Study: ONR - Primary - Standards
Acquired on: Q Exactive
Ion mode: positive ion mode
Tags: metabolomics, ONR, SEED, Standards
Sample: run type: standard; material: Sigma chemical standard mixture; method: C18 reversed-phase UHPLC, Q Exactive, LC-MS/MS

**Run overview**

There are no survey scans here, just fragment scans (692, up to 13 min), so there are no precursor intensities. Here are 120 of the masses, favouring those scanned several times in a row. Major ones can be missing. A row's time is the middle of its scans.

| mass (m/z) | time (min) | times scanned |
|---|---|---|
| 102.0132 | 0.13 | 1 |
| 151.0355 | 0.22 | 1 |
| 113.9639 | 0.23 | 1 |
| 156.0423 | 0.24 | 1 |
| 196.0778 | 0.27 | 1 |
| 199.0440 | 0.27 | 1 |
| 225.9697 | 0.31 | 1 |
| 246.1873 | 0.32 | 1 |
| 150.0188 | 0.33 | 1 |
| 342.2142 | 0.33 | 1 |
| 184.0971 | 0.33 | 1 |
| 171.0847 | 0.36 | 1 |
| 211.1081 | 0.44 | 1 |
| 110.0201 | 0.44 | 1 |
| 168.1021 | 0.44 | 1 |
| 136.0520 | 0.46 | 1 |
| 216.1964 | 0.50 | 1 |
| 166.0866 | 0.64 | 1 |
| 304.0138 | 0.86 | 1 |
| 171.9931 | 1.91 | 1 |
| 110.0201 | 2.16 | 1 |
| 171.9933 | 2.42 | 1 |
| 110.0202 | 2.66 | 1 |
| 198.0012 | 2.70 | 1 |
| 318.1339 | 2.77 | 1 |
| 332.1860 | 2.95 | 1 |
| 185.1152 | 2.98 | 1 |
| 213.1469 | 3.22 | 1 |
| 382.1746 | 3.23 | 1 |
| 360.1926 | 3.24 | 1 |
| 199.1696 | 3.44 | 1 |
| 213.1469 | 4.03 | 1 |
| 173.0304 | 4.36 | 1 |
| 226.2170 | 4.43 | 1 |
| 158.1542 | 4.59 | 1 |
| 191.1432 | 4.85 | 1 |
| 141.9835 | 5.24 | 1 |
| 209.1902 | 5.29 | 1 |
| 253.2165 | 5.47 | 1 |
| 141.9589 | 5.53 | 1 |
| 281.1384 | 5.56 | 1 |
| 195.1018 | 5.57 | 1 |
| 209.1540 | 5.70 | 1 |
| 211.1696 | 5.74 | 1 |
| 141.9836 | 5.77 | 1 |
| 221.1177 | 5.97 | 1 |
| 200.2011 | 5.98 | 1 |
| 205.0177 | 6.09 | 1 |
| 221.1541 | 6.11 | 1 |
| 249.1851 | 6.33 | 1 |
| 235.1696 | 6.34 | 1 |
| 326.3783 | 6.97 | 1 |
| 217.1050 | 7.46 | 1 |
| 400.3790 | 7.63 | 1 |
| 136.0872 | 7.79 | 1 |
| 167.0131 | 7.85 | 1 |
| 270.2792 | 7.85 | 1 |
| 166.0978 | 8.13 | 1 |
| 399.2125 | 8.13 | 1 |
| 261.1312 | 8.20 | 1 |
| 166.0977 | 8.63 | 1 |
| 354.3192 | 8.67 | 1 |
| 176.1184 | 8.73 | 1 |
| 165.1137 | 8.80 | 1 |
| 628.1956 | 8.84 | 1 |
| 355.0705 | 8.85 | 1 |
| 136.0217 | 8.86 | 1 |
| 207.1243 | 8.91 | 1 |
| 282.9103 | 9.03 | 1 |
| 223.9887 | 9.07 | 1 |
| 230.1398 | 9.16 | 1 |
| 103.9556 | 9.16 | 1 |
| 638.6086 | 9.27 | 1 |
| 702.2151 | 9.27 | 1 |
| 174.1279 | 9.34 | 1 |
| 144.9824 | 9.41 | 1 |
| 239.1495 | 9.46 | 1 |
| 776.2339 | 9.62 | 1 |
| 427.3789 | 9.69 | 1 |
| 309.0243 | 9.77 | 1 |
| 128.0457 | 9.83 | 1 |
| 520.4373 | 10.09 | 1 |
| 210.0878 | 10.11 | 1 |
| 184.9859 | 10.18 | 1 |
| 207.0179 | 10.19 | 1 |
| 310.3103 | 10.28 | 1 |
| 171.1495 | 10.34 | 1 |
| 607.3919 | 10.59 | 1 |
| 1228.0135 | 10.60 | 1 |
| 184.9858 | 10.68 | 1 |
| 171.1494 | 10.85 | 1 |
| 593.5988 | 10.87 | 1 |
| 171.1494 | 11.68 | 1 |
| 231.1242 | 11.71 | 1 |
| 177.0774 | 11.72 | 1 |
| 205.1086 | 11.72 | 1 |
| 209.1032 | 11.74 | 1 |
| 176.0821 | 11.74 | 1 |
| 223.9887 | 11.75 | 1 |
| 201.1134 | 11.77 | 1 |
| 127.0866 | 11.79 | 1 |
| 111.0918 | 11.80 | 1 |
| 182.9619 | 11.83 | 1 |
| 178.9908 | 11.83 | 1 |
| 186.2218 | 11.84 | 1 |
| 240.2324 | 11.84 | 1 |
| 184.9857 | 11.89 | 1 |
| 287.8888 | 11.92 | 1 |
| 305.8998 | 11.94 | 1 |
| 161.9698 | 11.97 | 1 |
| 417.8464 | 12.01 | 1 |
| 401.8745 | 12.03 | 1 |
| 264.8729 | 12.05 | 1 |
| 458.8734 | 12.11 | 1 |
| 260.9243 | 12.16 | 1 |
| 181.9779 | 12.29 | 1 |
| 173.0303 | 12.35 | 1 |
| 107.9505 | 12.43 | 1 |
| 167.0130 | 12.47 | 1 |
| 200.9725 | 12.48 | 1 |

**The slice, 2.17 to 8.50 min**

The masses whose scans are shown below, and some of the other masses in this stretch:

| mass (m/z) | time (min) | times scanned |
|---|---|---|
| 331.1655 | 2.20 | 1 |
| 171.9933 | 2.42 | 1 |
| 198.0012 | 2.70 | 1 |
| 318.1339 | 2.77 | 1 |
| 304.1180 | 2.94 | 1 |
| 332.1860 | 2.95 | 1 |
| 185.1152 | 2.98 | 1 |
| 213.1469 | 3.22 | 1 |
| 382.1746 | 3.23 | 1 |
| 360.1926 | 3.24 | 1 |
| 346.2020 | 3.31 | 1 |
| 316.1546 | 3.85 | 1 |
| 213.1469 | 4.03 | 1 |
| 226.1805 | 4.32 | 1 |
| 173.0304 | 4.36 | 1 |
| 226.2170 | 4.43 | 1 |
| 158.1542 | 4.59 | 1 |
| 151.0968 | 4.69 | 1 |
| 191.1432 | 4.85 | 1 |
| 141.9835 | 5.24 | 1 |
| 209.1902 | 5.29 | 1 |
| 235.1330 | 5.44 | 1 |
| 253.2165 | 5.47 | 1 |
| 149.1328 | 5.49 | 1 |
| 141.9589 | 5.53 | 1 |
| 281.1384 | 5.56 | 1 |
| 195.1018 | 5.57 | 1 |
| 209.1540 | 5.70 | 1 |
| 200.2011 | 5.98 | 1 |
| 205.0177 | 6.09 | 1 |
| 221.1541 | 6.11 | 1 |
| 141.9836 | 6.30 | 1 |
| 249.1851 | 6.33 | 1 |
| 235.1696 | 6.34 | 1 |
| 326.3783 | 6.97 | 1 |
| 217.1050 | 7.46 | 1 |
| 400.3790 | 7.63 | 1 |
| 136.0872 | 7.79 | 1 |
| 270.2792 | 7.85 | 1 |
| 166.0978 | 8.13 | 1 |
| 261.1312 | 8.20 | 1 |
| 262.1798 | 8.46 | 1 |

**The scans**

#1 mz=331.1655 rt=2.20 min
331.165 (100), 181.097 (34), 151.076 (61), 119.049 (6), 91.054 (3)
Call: C18H23N2O4+; most likely C18H22N2O4 as [M+H]+. No structure assigned.
Structure candidates for C18H19NO4 [M+NH4]+, most likely first: COc1cc(CCNC(=O)C=Cc2ccc(O)cc2)ccc1O, p=10%; other, p=90%
Annotated peaks: 331.165 C18H23N2O4+ (precursor); 181.097 C9H13N2O2+ (loss of C9H10O2); 151.076 C9H11O2+ (loss of C9H12N2O2); 119.049 C8H7O+; 91.054 C7H7+

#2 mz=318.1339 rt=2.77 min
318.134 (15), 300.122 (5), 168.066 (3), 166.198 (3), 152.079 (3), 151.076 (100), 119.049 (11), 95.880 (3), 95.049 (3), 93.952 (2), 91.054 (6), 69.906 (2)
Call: Ion formula probably C17H20NO5+.
Annotated peaks: 318.134 C17H20NO5+ (precursor); 300.122 C17H18NO4+ (loss of H2O); 151.076 C9H11O2+ (loss of C8H9NO3); 119.049 C8H7O+ (loss of C9H13NO4); 91.054 C7H7+

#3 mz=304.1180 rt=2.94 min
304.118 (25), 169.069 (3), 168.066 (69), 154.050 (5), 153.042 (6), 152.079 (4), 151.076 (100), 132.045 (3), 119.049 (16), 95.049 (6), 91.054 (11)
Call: C16H18NO5+; most likely C16H17NO5 as [M+H]+. No structure assigned.
Annotated peaks: 304.118 C16H18NO5+ (precursor); 168.066 C8H10NO3+ (loss of C8H8O2); 154.050 C7H8NO3+ (loss of C9H10O2); 151.076 C9H11O2+ (loss of C7H7NO3); 119.049 C8H7O+ (loss of C8H11NO4); 95.049 C6H7O+; 91.054 C7H7+

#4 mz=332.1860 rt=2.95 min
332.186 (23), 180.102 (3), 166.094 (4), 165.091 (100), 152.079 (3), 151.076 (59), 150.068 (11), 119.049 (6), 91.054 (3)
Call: Composition C19H26NO4+; not identified further. Class: Phenols.
Annotated peaks: 332.186 C19H26NO4+ (precursor); 165.091 C10H13O2+ (loss of C9H13NO2); 151.076 C9H11O2+ (loss of C10H15NO2); 150.068 C9H10O2+•; 119.049 C8H7O+

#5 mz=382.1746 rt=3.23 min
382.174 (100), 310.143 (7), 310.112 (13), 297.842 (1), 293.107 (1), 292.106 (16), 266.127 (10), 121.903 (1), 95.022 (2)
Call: C19H25N3NaO4+; most likely C19H25N3O4 as [M+Na]+. No structure assigned.
Annotated peaks: 382.174 C19H25N3NaO4+ (precursor); 292.106 C15H15N3NaO2+ (loss of C4H10O2); 266.127 C14H17N3NaO+ (loss of C5H8O3); 95.022 C2H4N2NaO+

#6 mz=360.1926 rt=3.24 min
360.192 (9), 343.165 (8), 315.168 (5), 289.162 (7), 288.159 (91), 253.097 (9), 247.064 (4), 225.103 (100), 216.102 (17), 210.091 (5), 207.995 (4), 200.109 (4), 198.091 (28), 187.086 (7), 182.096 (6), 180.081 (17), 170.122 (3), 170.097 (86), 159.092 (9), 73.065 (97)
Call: Appears at about the same time as scan 5, and the two masses fit one molecule, C19H25N3O4, as [M+Na]+ there and [M+H]+ here. So this ion is probably C19H26N3O4+.
Annotated peaks: 360.192 C19H26N3O4+ (precursor); 343.165 C19H23N2O4+ (loss of NH3); 288.159 C17H22NO3+ (loss of C2H4N2O); 225.103 C14H13N2O+ (loss of C5H13NO3); 216.102 C13H14NO2+ (loss of C6H12N2O2); 210.091 C14H12NO+ (loss of C5H14N2O3); 198.091 C13H12NO+ (loss of C6H14N2O3); 187.086 C11H11N2O+ (loss of C8H15NO3); 182.096 C13H12N+ (loss of C6H14N2O4); 180.081 C13H10N+ (loss of C6H16N2O4); 170.097 C12H12N+ (loss of C7H14N2O4); 159.092 C10H11N2+; 73.065 C4H9O+

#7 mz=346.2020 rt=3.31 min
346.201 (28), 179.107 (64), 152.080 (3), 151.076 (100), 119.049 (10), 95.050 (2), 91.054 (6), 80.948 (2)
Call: Composition C20H28NO4+; not identified further.
Annotated peaks: 346.201 C20H28NO4+ (precursor); 179.107 C11H15O2+ (loss of C9H13NO2); 151.076 C9H11O2+ (loss of C11H17NO2); 119.049 C8H7O+; 91.054 C7H7+

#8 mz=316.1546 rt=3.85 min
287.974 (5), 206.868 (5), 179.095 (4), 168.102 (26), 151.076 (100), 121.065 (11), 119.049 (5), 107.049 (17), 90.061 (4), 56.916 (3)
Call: Composition C18H22NO4+; not identified further.
Annotated peaks: 168.102 C9H14NO2+ (loss of C9H8O2); 151.076 C9H11O2+ (loss of C9H11NO2); 121.065 C8H9O+ (loss of C10H13NO3); 119.049 C8H7O+ (loss of C10H15NO3); 107.049 C7H7O+

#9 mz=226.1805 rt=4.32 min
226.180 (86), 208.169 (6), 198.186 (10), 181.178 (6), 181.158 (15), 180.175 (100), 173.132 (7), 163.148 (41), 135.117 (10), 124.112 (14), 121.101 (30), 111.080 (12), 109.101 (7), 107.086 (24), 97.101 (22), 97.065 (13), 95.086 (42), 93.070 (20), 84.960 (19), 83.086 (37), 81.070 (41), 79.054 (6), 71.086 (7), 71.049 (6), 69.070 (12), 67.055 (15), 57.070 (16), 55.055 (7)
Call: Composition C13H24NO2+; not identified further.
Structure candidates, most likely first: 13-amino-13-oxotridecanoic acid, NC(=O)CCCCCCCCCCCC(=O)O as [M+H-H2O]+ (in silico), p=9%; azacyclotetradecane-2,14-dione, O=C1CCCCCCCCCCCC(=O)N1 as [M+H]+, p=3%; 12-(methylamino)-12-oxododecanoic acid, CNC(=O)CCCCCCCCCCC(=O)O as [M+H-H2O]+, p=3%; other, p=85%
Annotated peaks: 226.180 C13H24NO2+ (precursor); 208.169 C13H22NO+ (loss of H2O); 198.186 C12H24NO+ (loss of CO); 181.158 C12H21O+ (loss of CH3NO); 180.175 C12H22N+ (loss of CH2O2); 173.132 C13H17+ (loss of 2 H2O + NH3); 163.148 C12H19+ (loss of CH5NO2); 135.117 C10H15+ (loss of C3H9NO2); 124.112 C8H14N+ (loss of C5H10O2); 121.101 C9H13+ (loss of C4H11NO2); 111.080 C7H11O+ (loss of C6H13NO); 109.101 C8H13+ (loss of C5H11NO2); 107.086 C8H11+ (loss of C5H13NO2); 97.101 C7H13+ (loss of C6H11NO2); 97.065 C6H9O+ (loss of C7H15NO); 95.086 C7H11+ (loss of C6H13NO2); 93.070 C7H9+ (loss of C6H15NO2); 83.086 C6H11+ (loss of C7H13NO2); 81.070 C6H9+ (loss of C7H15NO2); 79.054 C6H7+ (loss of C7H17NO2); 71.086 C5H11+ (loss of C8H13NO2); 71.049 C4H7O+ (loss of C9H17NO); 69.070 C5H9+ (loss of C8H15NO2); 67.055 C5H7+ (loss of C8H17NO2); 57.070 C4H9+ (loss of C9H15NO2); 55.055 C4H7+ (loss of C9H17NO2)

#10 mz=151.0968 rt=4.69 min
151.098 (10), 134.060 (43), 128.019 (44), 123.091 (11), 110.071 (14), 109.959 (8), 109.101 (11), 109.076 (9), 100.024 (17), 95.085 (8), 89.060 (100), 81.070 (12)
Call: [M+H]+ of C6H14O4, probably Triethylene glycol, OCCOCCOCCO.

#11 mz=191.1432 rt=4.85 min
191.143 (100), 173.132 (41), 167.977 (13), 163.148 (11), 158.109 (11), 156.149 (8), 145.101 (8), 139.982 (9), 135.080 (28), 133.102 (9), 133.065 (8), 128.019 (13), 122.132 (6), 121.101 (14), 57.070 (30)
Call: Composition C13H19O+; not identified further.
Annotated peaks: 191.143 C13H19O+ (precursor); 173.132 C13H17+ (loss of H2O); 163.148 C12H19+ (loss of CO); 158.109 C12H14+•; 145.101 C11H13+ (loss of C2H6O); 135.080 C9H11O+ (loss of C4H8); 133.102 C10H13+ (loss of C3H6O); 133.065 C9H9O+ (loss of C4H10); 121.101 C9H13+ (loss of C4H6O); 57.070 C4H9+ (loss of C9H10O)

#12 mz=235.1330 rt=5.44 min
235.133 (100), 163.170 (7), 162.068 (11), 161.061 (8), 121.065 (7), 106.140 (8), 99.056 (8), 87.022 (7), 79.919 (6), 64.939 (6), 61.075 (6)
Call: Ion formula probably C14H19O3+.

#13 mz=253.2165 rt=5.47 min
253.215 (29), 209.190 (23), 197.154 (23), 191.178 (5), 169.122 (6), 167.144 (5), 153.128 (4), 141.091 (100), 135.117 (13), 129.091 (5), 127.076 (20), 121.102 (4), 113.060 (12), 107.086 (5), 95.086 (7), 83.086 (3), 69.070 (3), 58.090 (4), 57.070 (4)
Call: Composition C16H29O2+; not identified further.
Annotated peaks: 253.215 C16H29O2+ (precursor); 209.190 C14H25O+ (loss of C2H4O); 197.154 C12H21O2+ (loss of C4H8); 169.122 C10H17O2+ (loss of C6H12); 141.091 C8H13O2+ (loss of C8H16); 135.117 C10H15+ (loss of C6H14O2); 129.091 C7H13O2+ (loss of C9H16); 127.076 C7H11O2+ (loss of C9H18); 113.060 C6H9O2+ (loss of C10H20); 107.086 C8H11+ (loss of C8H18O2); 95.086 C7H11+ (loss of C9H18O2)

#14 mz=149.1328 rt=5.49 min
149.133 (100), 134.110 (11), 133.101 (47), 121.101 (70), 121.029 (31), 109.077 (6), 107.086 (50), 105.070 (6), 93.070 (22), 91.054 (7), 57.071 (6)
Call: Composition C11H17+; not identified further.
Annotated peaks: 149.133 C11H17+ (precursor); 134.110 C10H14+•; 133.101 C10H13+ (loss of CH4); 121.101 C9H13+ (loss of C2H4); 107.086 C8H11+ (loss of C3H6); 105.070 C8H9+ (loss of C3H8); 93.070 C7H9+ (loss of C4H8); 91.054 C7H7+ (loss of C4H10); 57.071 C4H9+ (loss of C7H8)

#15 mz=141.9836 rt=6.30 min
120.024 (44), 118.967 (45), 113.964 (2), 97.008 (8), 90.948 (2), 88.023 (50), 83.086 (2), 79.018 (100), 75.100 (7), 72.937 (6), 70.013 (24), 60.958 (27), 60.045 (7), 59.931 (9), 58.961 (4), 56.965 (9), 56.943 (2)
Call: No confident formula. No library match.

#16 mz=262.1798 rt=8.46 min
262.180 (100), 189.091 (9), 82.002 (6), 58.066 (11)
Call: Ion formula probably C16H24NO2+.
Annotated peaks: 262.180 C16H24NO2+ (precursor); 189.091 C12H13O2+ (loss of C4H11N); 58.066 C3H8N+

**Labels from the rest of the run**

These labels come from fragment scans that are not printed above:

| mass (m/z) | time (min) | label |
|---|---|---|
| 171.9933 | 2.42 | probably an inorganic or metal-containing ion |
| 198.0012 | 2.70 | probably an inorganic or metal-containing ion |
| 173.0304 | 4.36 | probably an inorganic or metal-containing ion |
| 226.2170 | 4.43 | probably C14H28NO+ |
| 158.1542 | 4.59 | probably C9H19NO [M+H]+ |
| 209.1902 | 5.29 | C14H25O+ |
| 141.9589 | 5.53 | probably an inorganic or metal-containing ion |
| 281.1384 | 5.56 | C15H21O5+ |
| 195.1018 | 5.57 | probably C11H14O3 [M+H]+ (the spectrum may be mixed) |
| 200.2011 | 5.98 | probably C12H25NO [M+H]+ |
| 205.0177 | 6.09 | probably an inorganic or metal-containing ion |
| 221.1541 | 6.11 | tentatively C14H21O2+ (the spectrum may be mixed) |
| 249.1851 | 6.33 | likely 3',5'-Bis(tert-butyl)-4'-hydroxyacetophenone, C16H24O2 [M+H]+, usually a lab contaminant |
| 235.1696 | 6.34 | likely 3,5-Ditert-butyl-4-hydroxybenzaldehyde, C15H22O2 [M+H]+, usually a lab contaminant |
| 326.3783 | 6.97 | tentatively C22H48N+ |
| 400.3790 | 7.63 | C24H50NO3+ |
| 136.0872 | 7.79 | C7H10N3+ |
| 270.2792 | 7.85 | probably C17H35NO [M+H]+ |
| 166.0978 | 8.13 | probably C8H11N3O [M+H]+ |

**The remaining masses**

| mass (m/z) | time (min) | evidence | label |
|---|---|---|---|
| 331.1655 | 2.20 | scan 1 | probably C18H22N2O4 [M+H]+ |
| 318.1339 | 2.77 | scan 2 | tentatively C17H20NO5+ |
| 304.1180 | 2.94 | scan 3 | probably C16H17NO5 [M+H]+ |
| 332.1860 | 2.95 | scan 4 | C19H26NO4+ |
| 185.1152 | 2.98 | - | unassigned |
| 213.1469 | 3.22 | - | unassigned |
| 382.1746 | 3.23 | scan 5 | probably C19H25N3O4 [M+Na]+ |
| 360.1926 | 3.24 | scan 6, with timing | probably [M+H]+ of the molecule that gives 382.1746 (C19H25N3O4) |
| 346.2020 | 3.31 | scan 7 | C20H28NO4+ |
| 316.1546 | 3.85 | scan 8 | C18H22NO4+ |
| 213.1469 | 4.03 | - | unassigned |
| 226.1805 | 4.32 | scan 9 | C13H24NO2+ |
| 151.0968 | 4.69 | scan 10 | likely Triethylene glycol, C6H14O4 [M+H]+, usually a lab contaminant |
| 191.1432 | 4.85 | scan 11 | C13H19O+ |
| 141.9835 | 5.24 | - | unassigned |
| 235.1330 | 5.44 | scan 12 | tentatively C14H19O3+ |
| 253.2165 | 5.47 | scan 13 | C16H29O2+ |
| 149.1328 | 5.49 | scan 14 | C11H17+ |
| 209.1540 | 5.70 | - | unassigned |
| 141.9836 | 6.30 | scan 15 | unassigned |
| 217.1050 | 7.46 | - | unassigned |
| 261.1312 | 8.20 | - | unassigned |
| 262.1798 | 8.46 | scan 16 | tentatively C16H24NO2+ |

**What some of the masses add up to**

- At 3.23 min, 2 masses probably come from one molecule, C19H25N3O4: 382.1746 [M+Na]+ and 360.1926 [M+H]+.